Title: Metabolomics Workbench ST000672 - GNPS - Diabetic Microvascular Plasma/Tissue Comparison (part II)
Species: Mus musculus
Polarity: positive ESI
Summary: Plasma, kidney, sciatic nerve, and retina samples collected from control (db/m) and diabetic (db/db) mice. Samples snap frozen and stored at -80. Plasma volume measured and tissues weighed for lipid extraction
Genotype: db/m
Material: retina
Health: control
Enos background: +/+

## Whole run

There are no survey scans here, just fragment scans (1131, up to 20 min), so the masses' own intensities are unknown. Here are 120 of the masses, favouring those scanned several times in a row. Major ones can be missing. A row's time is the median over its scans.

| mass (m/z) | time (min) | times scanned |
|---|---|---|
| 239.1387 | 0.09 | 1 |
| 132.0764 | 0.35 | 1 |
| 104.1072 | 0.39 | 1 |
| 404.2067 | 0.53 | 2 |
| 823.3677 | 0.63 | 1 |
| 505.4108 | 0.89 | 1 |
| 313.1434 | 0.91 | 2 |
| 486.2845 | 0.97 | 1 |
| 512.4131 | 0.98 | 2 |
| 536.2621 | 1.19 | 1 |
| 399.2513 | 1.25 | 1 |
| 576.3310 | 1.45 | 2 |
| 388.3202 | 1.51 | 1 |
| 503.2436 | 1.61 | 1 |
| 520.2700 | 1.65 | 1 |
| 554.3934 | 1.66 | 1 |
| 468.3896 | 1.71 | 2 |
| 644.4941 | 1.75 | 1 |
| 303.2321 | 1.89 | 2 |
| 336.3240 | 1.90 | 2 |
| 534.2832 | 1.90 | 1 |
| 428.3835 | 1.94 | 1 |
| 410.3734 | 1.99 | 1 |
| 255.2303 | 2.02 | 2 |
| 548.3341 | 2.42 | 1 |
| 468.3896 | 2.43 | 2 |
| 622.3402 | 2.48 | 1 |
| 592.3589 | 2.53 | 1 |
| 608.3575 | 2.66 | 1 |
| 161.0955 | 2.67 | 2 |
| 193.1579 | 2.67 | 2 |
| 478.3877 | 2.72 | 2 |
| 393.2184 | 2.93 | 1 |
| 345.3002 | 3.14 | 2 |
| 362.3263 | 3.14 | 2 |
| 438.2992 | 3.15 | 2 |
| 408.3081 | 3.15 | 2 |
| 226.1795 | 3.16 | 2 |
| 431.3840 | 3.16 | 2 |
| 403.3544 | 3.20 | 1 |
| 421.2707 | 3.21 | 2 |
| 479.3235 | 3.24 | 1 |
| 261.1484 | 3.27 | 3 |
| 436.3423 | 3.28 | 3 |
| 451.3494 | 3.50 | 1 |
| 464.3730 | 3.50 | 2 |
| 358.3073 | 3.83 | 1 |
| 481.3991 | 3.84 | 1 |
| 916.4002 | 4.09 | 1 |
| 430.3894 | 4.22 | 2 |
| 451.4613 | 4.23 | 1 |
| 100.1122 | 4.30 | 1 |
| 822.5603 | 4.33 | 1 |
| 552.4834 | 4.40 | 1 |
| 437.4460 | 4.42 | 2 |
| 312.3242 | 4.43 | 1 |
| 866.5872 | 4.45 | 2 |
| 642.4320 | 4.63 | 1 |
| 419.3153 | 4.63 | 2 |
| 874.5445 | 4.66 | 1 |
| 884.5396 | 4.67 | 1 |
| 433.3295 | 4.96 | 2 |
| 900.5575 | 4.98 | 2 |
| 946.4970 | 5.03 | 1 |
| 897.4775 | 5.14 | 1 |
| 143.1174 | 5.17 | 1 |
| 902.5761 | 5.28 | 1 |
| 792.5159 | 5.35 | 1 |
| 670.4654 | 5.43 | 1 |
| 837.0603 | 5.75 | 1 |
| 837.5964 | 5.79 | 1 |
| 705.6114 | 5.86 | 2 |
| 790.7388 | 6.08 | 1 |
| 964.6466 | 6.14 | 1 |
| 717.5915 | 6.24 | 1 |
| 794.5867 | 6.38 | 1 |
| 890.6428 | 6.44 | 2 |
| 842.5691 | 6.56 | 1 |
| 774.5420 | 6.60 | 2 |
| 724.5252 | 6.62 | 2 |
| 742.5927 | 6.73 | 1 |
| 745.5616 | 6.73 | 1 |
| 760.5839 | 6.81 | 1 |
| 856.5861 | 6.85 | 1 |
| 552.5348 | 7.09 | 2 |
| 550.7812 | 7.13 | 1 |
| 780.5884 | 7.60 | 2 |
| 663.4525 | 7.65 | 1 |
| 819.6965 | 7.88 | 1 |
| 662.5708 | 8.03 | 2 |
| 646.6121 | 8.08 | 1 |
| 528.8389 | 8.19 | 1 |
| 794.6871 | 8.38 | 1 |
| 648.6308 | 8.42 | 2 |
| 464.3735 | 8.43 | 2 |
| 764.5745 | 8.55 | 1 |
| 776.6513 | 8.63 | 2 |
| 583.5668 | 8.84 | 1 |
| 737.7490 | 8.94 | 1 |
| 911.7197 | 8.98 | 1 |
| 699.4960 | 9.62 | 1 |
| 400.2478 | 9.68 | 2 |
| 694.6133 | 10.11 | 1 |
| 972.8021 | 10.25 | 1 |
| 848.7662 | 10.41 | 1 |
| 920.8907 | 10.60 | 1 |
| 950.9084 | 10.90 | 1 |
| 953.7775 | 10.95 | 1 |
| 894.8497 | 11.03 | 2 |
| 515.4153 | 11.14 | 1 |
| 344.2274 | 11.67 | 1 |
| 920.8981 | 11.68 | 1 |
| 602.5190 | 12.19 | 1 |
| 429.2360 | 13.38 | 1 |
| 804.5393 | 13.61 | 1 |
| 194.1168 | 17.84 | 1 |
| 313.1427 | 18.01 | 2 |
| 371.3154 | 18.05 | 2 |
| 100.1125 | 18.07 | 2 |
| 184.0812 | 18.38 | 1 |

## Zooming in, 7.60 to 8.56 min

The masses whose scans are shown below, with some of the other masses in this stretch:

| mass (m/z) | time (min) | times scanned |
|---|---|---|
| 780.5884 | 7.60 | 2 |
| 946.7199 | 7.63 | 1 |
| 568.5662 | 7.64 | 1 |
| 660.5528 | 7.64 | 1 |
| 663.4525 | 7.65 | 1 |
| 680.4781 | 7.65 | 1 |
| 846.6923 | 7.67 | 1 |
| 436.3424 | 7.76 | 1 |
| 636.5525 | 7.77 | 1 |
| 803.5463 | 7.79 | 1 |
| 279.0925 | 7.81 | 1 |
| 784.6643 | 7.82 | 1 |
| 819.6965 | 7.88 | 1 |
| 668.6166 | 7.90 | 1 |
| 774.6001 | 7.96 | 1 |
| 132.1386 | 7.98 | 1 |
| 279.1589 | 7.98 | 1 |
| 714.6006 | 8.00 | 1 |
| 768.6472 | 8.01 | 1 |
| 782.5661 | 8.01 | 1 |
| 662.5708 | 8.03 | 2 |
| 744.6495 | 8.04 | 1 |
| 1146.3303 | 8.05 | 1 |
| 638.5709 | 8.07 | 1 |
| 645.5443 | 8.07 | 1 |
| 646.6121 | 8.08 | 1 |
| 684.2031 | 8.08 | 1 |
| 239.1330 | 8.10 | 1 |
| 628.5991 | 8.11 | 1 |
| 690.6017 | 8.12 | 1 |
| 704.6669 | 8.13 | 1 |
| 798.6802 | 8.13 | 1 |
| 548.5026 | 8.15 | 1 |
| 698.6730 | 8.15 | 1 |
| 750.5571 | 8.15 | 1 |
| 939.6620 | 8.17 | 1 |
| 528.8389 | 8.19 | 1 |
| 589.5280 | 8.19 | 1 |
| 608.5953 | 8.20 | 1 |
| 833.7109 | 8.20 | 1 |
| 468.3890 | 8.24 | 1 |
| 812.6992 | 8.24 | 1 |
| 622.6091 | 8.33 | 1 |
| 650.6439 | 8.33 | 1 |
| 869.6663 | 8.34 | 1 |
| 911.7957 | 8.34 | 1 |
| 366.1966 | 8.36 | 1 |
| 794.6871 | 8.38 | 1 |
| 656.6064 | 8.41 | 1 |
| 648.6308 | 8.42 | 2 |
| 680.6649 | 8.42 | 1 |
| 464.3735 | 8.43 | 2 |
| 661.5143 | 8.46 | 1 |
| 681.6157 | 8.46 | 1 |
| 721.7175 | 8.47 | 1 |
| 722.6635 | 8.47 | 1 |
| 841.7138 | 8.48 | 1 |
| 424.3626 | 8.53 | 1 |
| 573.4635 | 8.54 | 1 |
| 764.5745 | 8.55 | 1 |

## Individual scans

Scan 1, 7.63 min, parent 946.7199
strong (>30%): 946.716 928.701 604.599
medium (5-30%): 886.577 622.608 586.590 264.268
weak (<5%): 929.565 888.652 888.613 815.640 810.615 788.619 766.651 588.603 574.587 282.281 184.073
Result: [M+H]+ of C52H99NO13. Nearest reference: Hex2Cer 18:1;O2/22:0; the fit is partial. Double-bond positions are not determined.
Peaks:
- 946.716 = precursor
- 604.599 = C40H78NO2+
- 282.281 = C18H36NO+
- 264.268 = C18H34N+

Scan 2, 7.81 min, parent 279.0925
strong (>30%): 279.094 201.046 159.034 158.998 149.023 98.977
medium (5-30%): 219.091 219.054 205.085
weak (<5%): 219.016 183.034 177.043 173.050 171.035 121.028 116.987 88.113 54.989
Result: Ion formula C18H16OP+; adduct and structure open. Much of the strong signal is not assigned to this ion.

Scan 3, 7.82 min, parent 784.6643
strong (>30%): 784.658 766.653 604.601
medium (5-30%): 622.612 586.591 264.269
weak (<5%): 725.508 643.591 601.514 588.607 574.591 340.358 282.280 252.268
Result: Ion formula C46H90NO8+; adduct and structure open. (p = 1.00). Likely class: Sphingolipids.
Peaks:
- 784.658 = precursor
- 766.653 = C46H88NO7+ (H2O lost)
- 622.612 = C40H80NO3+
- 604.601 = C40H78NO2+
- 586.591 = C40H76NO+
- 264.269 = C18H34N+

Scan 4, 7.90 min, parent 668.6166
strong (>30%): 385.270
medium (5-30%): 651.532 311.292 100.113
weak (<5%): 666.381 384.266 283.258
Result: Tentative composition C41H82NO5+. A better scan would help confirm this.

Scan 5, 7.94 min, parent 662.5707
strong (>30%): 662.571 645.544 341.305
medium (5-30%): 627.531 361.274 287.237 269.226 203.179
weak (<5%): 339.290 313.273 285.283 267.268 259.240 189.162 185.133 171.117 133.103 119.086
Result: Fragments are those of a diacylglycerol. Mass fits DG 18:0_20:4, C41H72O5, as [M+NH4]+.
Peaks:
- 662.571 = precursor
- 645.544 = C41H73O5+ (NH3 lost)
- 627.531 = C41H71O4+ (H2O + NH3 lost)
- 361.274 = C23H37O3+
- 341.305 = C21H41O3+
- 287.237 = C20H31O+
- 269.226 = C20H29+
- 203.179 = C15H23+

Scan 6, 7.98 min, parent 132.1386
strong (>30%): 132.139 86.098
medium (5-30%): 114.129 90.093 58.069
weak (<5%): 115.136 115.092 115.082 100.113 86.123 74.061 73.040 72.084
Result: Tentative composition C7H18NO+. A better scan would help confirm this. Much of the strong signal is not assigned to this ion.

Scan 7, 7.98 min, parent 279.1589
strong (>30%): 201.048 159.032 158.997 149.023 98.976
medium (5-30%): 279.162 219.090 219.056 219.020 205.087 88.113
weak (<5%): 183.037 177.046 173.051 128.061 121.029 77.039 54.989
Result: Probably not a sample metabolite as such: calcium adduct ion, CaC10H27N2O4+. (p = 0.73)

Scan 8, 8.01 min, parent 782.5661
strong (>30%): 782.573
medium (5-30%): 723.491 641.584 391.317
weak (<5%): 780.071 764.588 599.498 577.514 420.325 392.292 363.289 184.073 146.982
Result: No confident formula. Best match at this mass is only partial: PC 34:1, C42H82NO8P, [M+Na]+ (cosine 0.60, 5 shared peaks).

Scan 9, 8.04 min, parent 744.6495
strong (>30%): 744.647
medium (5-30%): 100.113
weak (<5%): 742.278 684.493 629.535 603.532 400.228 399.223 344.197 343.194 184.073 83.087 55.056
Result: Fragments with one fitting formula: 100.113 C6H14N+. Ranked ion formulas (unconfirmed): C47H86NO5+ 0.69. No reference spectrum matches.

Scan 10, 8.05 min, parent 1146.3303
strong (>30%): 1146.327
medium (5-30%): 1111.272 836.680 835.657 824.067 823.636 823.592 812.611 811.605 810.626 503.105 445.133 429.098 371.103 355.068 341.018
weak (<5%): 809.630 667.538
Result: Reads as siloxane background ion. A better scan would help confirm this. (p = 0.93)

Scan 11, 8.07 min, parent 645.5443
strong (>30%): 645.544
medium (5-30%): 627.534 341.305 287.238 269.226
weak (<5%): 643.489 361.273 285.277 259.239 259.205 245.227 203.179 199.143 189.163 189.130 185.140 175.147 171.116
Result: Elutes with scan 5, and the two masses fit one molecule, C41H72O5, as [M+NH4]+ there and [M+H]+ here. That would make the ion C41H73O5+.
Peaks:
- 645.544 = precursor
- 627.534 = C41H71O4+ (H2O lost)
- 361.273 = C23H37O3+
- 341.305 = C21H41O3+
- 287.238 = C20H31O+
- 269.226 = C20H29+
- 203.179 = C15H23+

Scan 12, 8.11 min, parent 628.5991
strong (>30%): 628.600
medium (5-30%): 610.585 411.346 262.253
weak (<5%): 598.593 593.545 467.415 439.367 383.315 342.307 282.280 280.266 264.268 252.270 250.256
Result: Tentative composition C42H78NO2+. This ion alone may not settle the call. (p = 0.58).
Peaks:
- 628.600 = precursor
- 598.593 = C41H76NO+ (CH2O lost)
- 264.268 = C18H34N+
- 262.253 = C18H32N+

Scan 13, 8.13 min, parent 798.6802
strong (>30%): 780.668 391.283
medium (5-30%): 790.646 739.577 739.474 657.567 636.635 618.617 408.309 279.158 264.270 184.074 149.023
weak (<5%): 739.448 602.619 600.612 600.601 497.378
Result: Ion C47H92NO8+, likely [M+H]+ of C47H91NO8; structure open. (p = 0.95).
Peaks:
- 780.668 = C47H90NO7+ (H2O lost)
- 657.567 = C39H77O7+
- 618.617 = C41H80NO2+
- 408.309 = C24H42NO4+
- 391.283 = C24H39O4+
- 279.158 = C16H23O4+
- 264.270 = C18H34N+
- 149.023 = C8H5O3+

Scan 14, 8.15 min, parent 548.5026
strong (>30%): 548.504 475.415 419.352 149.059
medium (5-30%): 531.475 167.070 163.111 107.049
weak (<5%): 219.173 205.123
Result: Likely Irganox 1076, CCCCCCCCCCCCCCCCCCOC(=O)CCc1cc(C(C)(C)C)c(O)c(C(C)(C)C)c1 or a close isomer (C35H62O3, [M+NH4]+). (p = 0.87). Likely class: Fatty Acyls.
Possible structures for C35H62O3 [M+NH4]+ (probability):
- Irganox 1076, CCCCCCCCCCCCCCCCCCOC(=O)CCc1cc(C(C)(C)C)c(O)c(C(C)(C)C)c1, p=39%
- octadecyl 3-(2,3-ditert-butyl-4-hydroxyphenyl)propanoate, CCCCCCCCCCCCCCCCCCOC(=O)CCc1ccc(O)c(C(C)(C)C)c1C(C)(C)C, p=3%
- other, p=58%
Peaks:
- 548.504 = precursor
- 531.475 = C35H63O3+ (NH3 lost)
- 475.415 = C31H55O3+ (C4H11N lost)
- 419.352 = C27H47O3+
- 205.123 = C13H17O2+
- 167.070 = C9H11O3+
- 163.111 = C11H15O+
- 149.059 = C9H9O2+
- 107.049 = C7H7O+

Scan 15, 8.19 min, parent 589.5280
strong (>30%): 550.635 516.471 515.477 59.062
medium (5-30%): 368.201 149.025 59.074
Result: Tentative composition C37H69N2O3+. This ion alone may not settle the call.

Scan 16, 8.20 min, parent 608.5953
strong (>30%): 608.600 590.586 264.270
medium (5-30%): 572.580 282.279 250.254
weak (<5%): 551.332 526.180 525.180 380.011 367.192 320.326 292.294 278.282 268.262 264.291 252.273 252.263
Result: ceramide; Cer 39:1;O2; C39H77NO3; [M+H]+.
Peaks:
- 608.600 = precursor
- 590.586 = C39H76NO2+ (H2O lost)
- 282.279 = C18H36NO+
- 250.254 = C17H32N+

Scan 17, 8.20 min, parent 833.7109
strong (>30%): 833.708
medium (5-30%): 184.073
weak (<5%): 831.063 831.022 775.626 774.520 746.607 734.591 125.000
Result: Tentatively the lipid PC O-39:1 (C47H94NO7P, [M+NH4]+). A better scan would help confirm this. (p = 0.66).
Peaks:
- 833.708 = precursor
- 184.073 = C5H15NO4P+

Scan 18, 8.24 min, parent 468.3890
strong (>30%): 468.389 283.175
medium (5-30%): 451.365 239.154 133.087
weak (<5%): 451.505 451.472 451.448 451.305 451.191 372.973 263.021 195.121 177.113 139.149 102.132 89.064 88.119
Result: Tentative composition C24H54NO7+. This spectrum alone may not be enough to confirm it. (p = 0.77).
Possible structures for C24H50O7 [M+NH4]+ (probability):
- CCCCCCCCCCOCC(C)OCC(C)OCCOCCOCCOCCO (in silico), p=11%
- other, p=89%
Peaks:
- 468.389 = precursor
- 451.365 = C24H51O7+ (NH3 lost)
- 283.175 = C12H27O7+

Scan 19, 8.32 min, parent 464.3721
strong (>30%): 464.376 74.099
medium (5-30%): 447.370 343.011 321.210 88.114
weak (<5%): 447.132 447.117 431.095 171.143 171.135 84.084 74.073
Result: Tentative composition C28H50NO4+. A better scan would help confirm this.

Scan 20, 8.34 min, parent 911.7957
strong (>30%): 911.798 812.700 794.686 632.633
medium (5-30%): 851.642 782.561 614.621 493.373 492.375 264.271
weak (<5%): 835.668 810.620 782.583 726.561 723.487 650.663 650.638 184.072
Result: Tentatively the lipid HexCer 48:2;O2 (C54H103NO8, [M+NH4]+). (p = 0.57).
Peaks:
- 911.798 = precursor
- 812.700 = C48H94NO8+ (C6H13N lost)
- 794.686 = C48H92NO7+
- 632.633 = C42H82NO2+
- 614.621 = C42H80NO+
- 493.373 = C26H53O8+

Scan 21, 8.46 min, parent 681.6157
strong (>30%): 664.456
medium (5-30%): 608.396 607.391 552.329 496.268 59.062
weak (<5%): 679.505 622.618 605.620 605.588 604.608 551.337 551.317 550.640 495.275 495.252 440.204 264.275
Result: Tentative composition C41H81N2O5+. This ion alone may not settle the call.

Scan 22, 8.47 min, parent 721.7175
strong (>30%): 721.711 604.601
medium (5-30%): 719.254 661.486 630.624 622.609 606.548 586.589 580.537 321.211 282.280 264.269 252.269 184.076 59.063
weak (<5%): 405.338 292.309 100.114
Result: Ranked ion formulas (unconfirmed): C46H93N2O3+ 0.17. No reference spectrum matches.

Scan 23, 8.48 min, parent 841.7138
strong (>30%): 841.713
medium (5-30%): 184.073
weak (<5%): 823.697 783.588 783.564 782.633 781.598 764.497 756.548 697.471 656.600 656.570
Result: sphingomyelin; SM 44:2;O2; C49H97N2O6P; [M+H]+.
Peaks:
- 841.713 = precursor
- 184.073 = C5H15NO4P+

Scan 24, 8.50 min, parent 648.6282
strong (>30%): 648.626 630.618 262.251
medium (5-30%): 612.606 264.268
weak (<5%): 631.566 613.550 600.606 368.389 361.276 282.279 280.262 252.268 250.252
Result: Ion C42H82NO3+, likely [M+H]+ of C42H81NO3; structure open. (p = 0.97).
Peaks:
- 648.626 = precursor
- 630.618 = C42H80NO2+ (H2O lost)
- 612.606 = C42H78NO+ (2 H2O lost)
- 280.262 = C18H34NO+
- 264.268 = C18H34N+
- 262.251 = C18H32N+

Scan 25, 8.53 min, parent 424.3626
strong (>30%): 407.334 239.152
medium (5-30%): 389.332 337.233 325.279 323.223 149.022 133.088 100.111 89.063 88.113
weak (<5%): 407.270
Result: Tentative composition C22H50NO6+. This spectrum alone may not be enough to confirm it.

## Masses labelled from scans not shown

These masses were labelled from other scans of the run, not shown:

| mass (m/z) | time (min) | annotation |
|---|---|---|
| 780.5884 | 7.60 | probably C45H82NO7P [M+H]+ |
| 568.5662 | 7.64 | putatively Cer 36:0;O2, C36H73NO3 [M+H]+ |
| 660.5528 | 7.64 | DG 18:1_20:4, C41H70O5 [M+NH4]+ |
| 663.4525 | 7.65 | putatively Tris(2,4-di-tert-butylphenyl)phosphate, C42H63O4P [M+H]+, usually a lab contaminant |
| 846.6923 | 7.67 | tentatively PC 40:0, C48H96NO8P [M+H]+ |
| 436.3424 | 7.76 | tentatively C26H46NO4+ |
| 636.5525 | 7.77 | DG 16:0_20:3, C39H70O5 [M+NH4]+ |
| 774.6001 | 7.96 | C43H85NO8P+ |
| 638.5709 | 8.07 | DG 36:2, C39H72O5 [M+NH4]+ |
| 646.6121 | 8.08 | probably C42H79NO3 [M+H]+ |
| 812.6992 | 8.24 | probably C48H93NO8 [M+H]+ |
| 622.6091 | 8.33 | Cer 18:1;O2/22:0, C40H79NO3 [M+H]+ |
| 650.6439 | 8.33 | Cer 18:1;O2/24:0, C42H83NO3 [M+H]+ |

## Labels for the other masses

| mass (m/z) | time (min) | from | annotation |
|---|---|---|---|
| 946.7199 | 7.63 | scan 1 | tentatively Hex2Cer 18:1;O2/22:0 or an isomer, C52H99NO13 [M+H]+ |
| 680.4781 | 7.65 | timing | probably [M+NH4]+ of the molecule that gives 663.4525 (putatively Tris(2,4-di-tert-butylphenyl)phosphate), usually a lab contaminant |
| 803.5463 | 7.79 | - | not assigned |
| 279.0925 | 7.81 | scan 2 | probably C18H16OP+ (the spectrum may be mixed) |
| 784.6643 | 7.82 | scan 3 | C46H90NO8+ |
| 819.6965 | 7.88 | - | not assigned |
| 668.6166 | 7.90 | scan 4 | tentatively C41H82NO5+ |
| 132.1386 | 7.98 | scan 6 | tentatively C7H18NO+ (the spectrum may be mixed) |
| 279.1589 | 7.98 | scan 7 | probably a calcium adduct ion |
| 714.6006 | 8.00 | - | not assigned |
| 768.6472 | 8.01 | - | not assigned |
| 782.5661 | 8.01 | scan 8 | not assigned |
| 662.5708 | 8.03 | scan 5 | DG 18:0_20:4, C41H72O5 [M+NH4]+ |
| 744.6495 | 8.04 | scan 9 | not assigned |
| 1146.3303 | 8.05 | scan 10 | probably a siloxane background ion |
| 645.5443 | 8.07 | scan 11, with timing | probably [M+H]+ of the molecule that gives 662.5708 (DG 18:0_20:4) |
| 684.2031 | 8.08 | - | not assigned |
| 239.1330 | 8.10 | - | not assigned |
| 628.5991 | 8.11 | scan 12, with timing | probably [M+H-H2O]+ of the molecule that gives 646.6121 (C42H79NO3) |
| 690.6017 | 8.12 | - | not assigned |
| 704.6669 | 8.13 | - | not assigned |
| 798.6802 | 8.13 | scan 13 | probably C47H91NO8 [M+H]+ |
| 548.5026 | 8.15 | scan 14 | likely Irganox 1076 or an isomer, C35H62O3 [M+NH4]+, usually a lab contaminant |
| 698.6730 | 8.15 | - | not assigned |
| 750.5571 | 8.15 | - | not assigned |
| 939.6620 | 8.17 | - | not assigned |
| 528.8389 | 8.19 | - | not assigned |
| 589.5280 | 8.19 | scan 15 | tentatively C37H69N2O3+ |
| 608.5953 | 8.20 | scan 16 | Cer 39:1;O2, C39H77NO3 [M+H]+ |
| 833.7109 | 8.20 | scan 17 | tentatively PC O-39:1, C47H94NO7P [M+NH4]+ |
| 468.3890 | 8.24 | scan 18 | tentatively C24H54NO7+ |
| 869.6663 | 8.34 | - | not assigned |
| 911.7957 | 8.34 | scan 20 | tentatively HexCer 48:2;O2, C54H103NO8 [M+NH4]+ |
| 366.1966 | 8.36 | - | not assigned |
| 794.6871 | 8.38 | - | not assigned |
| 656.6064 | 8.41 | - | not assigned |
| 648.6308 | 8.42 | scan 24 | probably C42H81NO3 [M+H]+ |
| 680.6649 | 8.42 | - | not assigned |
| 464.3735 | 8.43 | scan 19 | tentatively C28H50NO4+ |
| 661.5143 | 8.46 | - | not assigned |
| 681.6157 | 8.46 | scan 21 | tentatively C41H81N2O5+ |
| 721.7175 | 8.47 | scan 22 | not assigned |
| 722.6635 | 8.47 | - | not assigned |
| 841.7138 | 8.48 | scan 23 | SM 44:2;O2, C49H97N2O6P [M+H]+ |
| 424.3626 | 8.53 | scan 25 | tentatively C22H50NO6+ |
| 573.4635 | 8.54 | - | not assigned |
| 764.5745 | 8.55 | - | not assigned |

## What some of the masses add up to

- At 7.65 min, 2 masses probably come from one molecule, putatively Tris(2,4-di-tert-butylphenyl)phosphate (C42H63O4P), usually a lab contaminant: 663.4525 [M+H]+ and 680.4781 [M+NH4]+.
- At 8.03 min, 2 masses probably come from one molecule, DG 18:0_20:4 (C41H72O5): 662.5708 [M+NH4]+ and 645.5443 [M+H]+.
- At 8.08 min, 2 masses probably come from one molecule, C42H79NO3: 646.6121 [M+H]+ and 628.5991 [M+H-H2O]+.